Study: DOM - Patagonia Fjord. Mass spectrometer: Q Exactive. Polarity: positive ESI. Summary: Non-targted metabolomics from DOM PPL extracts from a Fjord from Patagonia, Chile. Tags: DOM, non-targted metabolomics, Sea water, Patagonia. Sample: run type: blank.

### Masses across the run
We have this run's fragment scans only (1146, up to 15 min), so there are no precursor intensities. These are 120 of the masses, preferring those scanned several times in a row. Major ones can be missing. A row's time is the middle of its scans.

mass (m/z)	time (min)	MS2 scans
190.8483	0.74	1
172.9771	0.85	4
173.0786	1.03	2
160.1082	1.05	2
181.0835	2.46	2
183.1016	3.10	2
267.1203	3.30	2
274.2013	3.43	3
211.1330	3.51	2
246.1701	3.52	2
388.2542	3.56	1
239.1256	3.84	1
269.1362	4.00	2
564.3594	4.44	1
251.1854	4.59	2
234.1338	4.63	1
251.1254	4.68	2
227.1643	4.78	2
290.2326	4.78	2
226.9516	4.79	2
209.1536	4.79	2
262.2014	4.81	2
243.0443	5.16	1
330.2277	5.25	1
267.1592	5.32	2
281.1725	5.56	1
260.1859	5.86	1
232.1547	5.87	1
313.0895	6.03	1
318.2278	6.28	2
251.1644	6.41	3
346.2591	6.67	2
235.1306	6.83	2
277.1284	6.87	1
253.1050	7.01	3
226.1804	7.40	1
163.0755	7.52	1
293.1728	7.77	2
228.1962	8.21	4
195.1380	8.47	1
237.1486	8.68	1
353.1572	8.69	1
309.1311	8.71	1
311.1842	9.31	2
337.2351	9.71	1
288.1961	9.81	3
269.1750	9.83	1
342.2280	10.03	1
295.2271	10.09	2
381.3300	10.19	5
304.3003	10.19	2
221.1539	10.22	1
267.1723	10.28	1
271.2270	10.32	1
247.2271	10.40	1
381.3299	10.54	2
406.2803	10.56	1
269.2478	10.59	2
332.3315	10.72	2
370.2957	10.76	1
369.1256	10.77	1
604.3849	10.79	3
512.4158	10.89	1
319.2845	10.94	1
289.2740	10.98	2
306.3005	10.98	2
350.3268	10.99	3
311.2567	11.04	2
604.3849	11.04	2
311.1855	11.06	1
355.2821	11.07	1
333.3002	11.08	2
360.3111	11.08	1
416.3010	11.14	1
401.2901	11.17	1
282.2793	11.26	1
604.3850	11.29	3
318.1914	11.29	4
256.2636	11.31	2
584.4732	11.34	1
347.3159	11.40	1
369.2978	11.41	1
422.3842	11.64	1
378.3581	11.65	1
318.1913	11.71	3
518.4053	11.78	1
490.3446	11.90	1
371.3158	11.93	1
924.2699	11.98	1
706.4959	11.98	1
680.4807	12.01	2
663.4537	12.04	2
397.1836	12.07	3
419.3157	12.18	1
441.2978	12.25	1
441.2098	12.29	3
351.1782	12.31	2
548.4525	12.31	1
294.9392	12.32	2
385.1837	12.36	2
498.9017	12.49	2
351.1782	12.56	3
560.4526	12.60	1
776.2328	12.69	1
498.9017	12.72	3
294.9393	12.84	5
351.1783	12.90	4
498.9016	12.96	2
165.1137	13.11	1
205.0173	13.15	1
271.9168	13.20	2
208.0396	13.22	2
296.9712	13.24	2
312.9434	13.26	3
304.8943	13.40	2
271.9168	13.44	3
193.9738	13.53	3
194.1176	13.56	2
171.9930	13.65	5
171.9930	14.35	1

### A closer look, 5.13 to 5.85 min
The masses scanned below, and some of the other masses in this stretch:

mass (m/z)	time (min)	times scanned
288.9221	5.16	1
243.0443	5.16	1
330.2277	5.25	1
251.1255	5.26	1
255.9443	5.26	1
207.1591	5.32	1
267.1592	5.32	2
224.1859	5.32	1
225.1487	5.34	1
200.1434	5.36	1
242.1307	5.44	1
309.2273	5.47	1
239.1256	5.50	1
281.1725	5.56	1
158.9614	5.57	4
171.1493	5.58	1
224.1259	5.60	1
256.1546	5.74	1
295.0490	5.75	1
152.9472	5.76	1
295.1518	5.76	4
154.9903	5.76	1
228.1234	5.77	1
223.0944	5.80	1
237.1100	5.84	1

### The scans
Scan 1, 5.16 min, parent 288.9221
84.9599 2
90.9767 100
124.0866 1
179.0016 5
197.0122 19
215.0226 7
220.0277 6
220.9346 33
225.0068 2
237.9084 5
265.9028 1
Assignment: Likely inorganic or metal-containing ion. (p = 0.80)

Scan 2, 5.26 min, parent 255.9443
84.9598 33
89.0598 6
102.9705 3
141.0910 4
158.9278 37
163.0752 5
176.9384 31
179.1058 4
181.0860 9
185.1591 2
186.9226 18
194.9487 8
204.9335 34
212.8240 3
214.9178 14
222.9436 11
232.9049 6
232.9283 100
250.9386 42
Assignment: Likely inorganic or metal-containing ion. (p = 0.80)

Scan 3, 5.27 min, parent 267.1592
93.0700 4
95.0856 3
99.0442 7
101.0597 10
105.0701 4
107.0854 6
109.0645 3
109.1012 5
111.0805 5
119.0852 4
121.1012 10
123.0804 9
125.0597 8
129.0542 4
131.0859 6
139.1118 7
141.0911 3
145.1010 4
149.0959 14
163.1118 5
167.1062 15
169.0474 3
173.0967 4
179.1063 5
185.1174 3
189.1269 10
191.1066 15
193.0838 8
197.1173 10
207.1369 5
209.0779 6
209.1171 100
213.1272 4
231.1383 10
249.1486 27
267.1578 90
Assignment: The ion is C15H23O4+. (p = 1.00).
Fragment ions: 93.0700 = C7H9+ (C8H14O4 lost) | 99.0442 = C5H7O2+ (C10H16O2 lost) | 101.0597 = C5H9O2+ (C10H14O2 lost) | 105.0701 = C8H9+ (C7H14O4 lost) | 107.0854 = C8H11+ (C7H12O4 lost) | 109.1012 = C8H13+ (C7H10O4 lost) | 111.0805 = C7H11O+ (C8H12O3 lost) | 119.0852 = C9H11+ (C6H12O4 lost) | 121.1012 = C9H13+ (C6H10O4 lost) | 123.0804 = C8H11O+ (C7H12O3 lost) | 125.0597 = C7H9O2+ (C8H14O2 lost) | 131.0859 = C10H11+ (C5H12O4 lost) | 139.1118 = C9H15O+ (C6H8O3 lost) | 145.1010 = C11H13+ (C4H10O4 lost) | 149.0959 = C10H13O+ (C5H10O3 lost) | 163.1118 = C11H15O+ (C4H8O3 lost) | 167.1062 = C10H15O2+ (C5H8O2 lost) | 179.1063 = C11H15O2+ (C4H8O2 lost) | 189.1269 = C13H17O+ (C2H6O3 lost) | 191.1066 = C12H15O2+ (C3H8O2 lost) | 197.1173 = C11H17O3+ (C4H6O lost) | 209.1171 = C12H17O3+ (C3H6O lost) | 231.1383 = C15H19O2+ (2 H2O lost) | 249.1486 = C15H21O3+ (H2O lost) | 267.1578 = precursor

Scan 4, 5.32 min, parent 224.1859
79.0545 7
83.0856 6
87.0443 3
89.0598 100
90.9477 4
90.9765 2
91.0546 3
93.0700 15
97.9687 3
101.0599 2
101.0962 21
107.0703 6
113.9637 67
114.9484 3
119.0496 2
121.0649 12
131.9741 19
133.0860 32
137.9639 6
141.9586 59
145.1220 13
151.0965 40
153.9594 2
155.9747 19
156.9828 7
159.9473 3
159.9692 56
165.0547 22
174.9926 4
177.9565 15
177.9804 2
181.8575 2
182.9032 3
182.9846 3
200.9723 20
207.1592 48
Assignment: C10H22O4, seen as [M+NH4]+; assigned to Triethylene glycol monobutyl ether, CCCCOCCOCCOCCO. Much of the strong signal is not assigned to this ion.

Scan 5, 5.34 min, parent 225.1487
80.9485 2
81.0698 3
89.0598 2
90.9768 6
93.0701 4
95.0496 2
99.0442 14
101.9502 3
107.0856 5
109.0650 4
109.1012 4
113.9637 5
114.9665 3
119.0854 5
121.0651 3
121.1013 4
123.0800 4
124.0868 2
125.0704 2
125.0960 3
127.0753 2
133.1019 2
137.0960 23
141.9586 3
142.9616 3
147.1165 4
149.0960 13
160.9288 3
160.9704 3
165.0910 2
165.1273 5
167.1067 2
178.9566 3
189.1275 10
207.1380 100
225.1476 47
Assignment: C13H21O3+; most likely C13H20O3 as [M+H]+. No structure assigned. (p = 0.88).
Fragment ions: 99.0442 = C5H7O2+ (C8H14O lost) | 107.0856 = C8H11+ (C5H10O3 lost) | 109.0650 = C7H9O+ (C6H12O2 lost) | 109.1012 = C8H13+ (C5H8O3 lost) | 119.0854 = C9H11+ (C4H10O3 lost) | 121.1013 = C9H13+ (C4H8O3 lost) | 137.0960 = C9H13O+ (C4H8O2 lost) | 147.1165 = C11H15+ (C2H6O3 lost) | 149.0960 = C10H13O+ (C3H8O2 lost) | 165.1273 = C11H17O+ (C2H4O2 lost) | 189.1275 = C13H17O+ (2 H2O lost) | 207.1380 = C13H19O2+ (H2O lost) | 225.1476 = precursor

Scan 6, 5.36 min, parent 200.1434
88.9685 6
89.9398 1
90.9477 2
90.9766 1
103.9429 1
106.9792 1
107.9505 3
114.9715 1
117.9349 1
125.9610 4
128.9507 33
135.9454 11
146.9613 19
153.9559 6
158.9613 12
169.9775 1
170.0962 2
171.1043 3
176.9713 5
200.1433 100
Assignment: Likely inorganic or metal-containing ion. (p = 0.80)

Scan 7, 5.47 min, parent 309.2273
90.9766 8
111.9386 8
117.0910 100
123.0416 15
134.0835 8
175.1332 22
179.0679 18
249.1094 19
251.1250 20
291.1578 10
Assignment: [M+H]+ of C15H32O6; a weak lead is PPG (5), CC(O)COC(C)COC(C)COC(C)COC(C)CO or something close to it. (p = 0.52). Class: Organooxygen compounds.
Fragment ions: 117.0910 = C6H13O2+ (C9H20O4 lost) | 175.1332 = C9H19O3+ (C6H14O3 lost)
Chance of each structure for C15H32O6 [M+H]+: PPG (5), CC(O)COC(C)COC(C)COC(C)COC(C)CO 0.14 | OCCCOCCCOCCCOCCCOCCCO 0.11 | COC(C)COCC(C)OCCOC(C)COCC(C)O 0.04 | not listed 0.71

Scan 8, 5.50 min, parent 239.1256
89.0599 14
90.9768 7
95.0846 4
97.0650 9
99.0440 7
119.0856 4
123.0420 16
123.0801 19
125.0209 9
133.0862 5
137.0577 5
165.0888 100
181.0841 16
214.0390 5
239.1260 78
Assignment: C11H20NaO4+; most likely C11H20O4 as [M+Na]+. No structure assigned. (p = 0.80).
Fragment ions: 89.0599 = C4H9O2+ (C7H11NaO2 lost) | 97.0650 = C6H9O+ (C5H11NaO3 lost) | 99.0440 = C5H7O2+ (C6H13NaO2 lost) | 119.0856 = C9H11+ | 123.0420 = C5H8NaO2+ (C6H12O2 lost) | 123.0801 = C8H11O+ | 125.0209 = C4H6NaO3+ (C7H14O lost) | 133.0862 = C6H13O3+ (C5H7NaO lost) | 137.0577 = C6H10NaO2+ (C5H10O2 lost) | 165.0888 = C8H14NaO2+ (C3H6O2 lost) | 181.0841 = C8H14NaO3+ (C3H6O lost) | 239.1260 = precursor

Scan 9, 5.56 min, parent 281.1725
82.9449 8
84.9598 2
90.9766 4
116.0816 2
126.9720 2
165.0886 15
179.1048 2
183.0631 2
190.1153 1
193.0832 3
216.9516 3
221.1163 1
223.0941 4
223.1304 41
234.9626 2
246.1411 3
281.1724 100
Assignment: C14H26NaO4+; most likely C14H26O4 as [M+Na]+. No structure assigned. (p = 0.83).
Fragment ions: 165.0886 = C8H14NaO2+ (C6H12O2 lost) | 179.1048 = C9H16NaO2+ (C5H10O2 lost) | 183.0631 = C7H12NaO4+ (C7H14 lost) | 193.0832 = C9H14NaO3+ (C5H12O lost) | 223.0941 = C10H16NaO4+ (C4H10 lost) | 223.1304 = C11H20NaO3+ (C3H6O lost) | 281.1724 = precursor
Chance of each structure for C14H26O4 [M+Na]+: Valproate pivoxil, CCCC(CCC)C(=O)OCOC(=O)C(C)(C)C 0.22 | not listed 0.78

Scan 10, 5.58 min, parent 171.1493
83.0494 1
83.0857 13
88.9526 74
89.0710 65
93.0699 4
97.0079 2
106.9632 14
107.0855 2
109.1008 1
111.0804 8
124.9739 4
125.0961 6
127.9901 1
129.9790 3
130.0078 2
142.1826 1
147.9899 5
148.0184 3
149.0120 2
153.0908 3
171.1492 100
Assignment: C9H19N2O+; most likely C9H18N2O as [M+H]+. No structure assigned.

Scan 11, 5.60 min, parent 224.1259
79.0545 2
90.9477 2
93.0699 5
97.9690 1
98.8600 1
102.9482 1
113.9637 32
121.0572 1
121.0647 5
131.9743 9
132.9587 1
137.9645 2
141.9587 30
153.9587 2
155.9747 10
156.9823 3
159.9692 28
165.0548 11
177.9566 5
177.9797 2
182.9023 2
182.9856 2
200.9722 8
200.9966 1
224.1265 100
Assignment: The ion is C10H19NNaO3+. Another ion of the same compound would help confirm this. Much of the strong signal is not assigned to this ion.

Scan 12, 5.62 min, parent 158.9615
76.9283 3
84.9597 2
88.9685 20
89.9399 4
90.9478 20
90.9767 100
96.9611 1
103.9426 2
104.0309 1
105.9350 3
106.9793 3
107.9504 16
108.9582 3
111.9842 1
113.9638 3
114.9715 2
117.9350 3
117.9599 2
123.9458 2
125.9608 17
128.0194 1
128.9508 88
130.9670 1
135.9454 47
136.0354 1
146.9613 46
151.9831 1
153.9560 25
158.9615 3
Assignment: Likely salt cluster ion. (p = 0.80)

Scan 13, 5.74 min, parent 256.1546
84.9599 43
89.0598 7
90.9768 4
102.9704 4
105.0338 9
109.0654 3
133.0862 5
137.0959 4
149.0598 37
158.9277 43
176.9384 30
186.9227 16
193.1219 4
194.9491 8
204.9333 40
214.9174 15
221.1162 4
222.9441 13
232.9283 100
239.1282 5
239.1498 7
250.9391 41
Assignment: Likely inorganic or metal-containing ion. (p = 0.80)

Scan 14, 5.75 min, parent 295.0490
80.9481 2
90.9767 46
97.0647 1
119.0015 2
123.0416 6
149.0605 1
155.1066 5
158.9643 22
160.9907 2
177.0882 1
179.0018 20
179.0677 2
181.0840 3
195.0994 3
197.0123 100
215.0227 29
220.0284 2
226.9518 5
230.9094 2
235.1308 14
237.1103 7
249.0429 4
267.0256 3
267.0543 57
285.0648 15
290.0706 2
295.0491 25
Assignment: Likely metal adduct ion. (p = 0.83)

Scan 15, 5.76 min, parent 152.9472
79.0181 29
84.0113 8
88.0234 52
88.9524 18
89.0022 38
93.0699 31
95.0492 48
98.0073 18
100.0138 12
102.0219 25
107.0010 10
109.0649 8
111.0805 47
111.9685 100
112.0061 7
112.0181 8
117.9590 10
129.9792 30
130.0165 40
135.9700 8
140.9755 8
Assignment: No confident formula. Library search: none.

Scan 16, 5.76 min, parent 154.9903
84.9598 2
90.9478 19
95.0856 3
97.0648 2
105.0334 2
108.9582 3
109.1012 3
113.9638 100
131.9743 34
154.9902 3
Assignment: Reads as iron adduct ion (FeC4H7N2O+). (p = 0.92)

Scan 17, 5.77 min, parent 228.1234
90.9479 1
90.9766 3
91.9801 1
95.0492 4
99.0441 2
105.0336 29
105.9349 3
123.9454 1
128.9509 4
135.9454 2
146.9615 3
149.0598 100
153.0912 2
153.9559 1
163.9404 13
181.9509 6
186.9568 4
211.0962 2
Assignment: Likely 2-(2-Hydroxyethoxy)ethyl benzoate, O=C(OCCOCCO)c1ccccc1 (C11H14O4, [M+NH4]+). (p = 0.79). Class: Benzene and substituted derivatives.
Fragment ions: 105.0336 = C7H5O+ benzoyl | 149.0598 = C9H9O2+ (*CCOC(=O)c1ccccc1)
Chance of each structure for C11H14O4 [M+NH4]+: 2-(2-Hydroxyethoxy)ethyl benzoate, O=C(OCCOCCO)c1ccccc1 0.79 | not listed 0.21

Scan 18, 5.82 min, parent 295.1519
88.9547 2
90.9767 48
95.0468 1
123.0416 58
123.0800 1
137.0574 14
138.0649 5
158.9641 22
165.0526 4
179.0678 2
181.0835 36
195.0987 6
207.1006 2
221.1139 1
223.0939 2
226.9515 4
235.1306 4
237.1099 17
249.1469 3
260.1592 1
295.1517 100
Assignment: Best ion formula, uncertain: C14H24NaO5+. This scan alone may not settle the call. (p = 0.73).
Fragment ions: 123.0416 = C5H8NaO2+ (C9H16O3 lost) | 137.0574 = C6H10NaO2+ (C8H14O3 lost) | 165.0526 = C7H10NaO3+ (C7H14O2 lost) | 181.0835 = C8H14NaO3+ (C6H10O2 lost) | 195.0987 = C9H16NaO3+ (C5H8O2 lost) | 235.1306 = C12H20NaO3+ (C2H4O2 lost) | 237.1099 = C11H18NaO4+ (C3H6O lost) | 249.1469 = C13H22NaO3+ (CH2O2 lost) | 295.1517 = precursor

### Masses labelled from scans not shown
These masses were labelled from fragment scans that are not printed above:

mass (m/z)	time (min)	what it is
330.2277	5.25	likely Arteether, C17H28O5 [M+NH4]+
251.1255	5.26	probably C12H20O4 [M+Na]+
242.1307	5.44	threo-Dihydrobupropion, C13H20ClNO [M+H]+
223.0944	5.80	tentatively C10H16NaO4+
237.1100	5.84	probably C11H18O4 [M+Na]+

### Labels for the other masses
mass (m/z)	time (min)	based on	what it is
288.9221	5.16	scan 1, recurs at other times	probably an inorganic or metal-containing ion (perhaps background, or a peak's tail)
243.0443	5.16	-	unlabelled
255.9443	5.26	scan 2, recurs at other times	probably an inorganic or metal-containing ion (perhaps background, or a peak's tail)
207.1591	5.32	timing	probably [M+H]+ of the molecule that gives 224.1859 (likely Triethylene glycol monobutyl ether), usually a lab contaminant
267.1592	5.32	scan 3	C15H23O4+
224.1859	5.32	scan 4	likely Triethylene glycol monobutyl ether, C10H22O4 [M+NH4]+ (the spectrum may be mixed), usually a lab contaminant
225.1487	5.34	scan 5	probably C13H20O3 [M+H]+
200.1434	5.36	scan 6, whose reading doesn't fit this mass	unlabelled
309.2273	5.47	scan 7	tentatively PPG (5) or an isomer, C15H32O6 [M+H]+, usually a lab contaminant
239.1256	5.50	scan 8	probably C11H20O4 [M+Na]+
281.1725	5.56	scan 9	probably C14H26O4 [M+Na]+
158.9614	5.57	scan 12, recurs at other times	probably a salt cluster ion (perhaps background, or a peak's tail)
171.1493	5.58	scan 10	probably C9H18N2O [M+H]+
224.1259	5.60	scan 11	probably C10H19NNaO3+ (the spectrum may be mixed)
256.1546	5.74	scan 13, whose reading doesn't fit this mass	unlabelled
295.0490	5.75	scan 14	probably a metal adduct ion
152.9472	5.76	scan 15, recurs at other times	unlabelled (perhaps background, or a peak's tail)
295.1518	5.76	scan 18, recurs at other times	tentatively C14H24NaO5+ (perhaps background, or a peak's tail)
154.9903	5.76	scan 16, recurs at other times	probably an iron adduct ion (perhaps background, or a peak's tail)
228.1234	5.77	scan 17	likely 2-(2-Hydroxyethoxy)ethyl benzoate, C11H14O4 [M+NH4]+, usually a lab contaminant

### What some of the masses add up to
- At 5.32 min, 2 masses probably come from one molecule, likely Triethylene glycol monobutyl ether (C10H22O4), usually a lab contaminant: 224.1859 [M+NH4]+ and 207.1591 [M+H]+.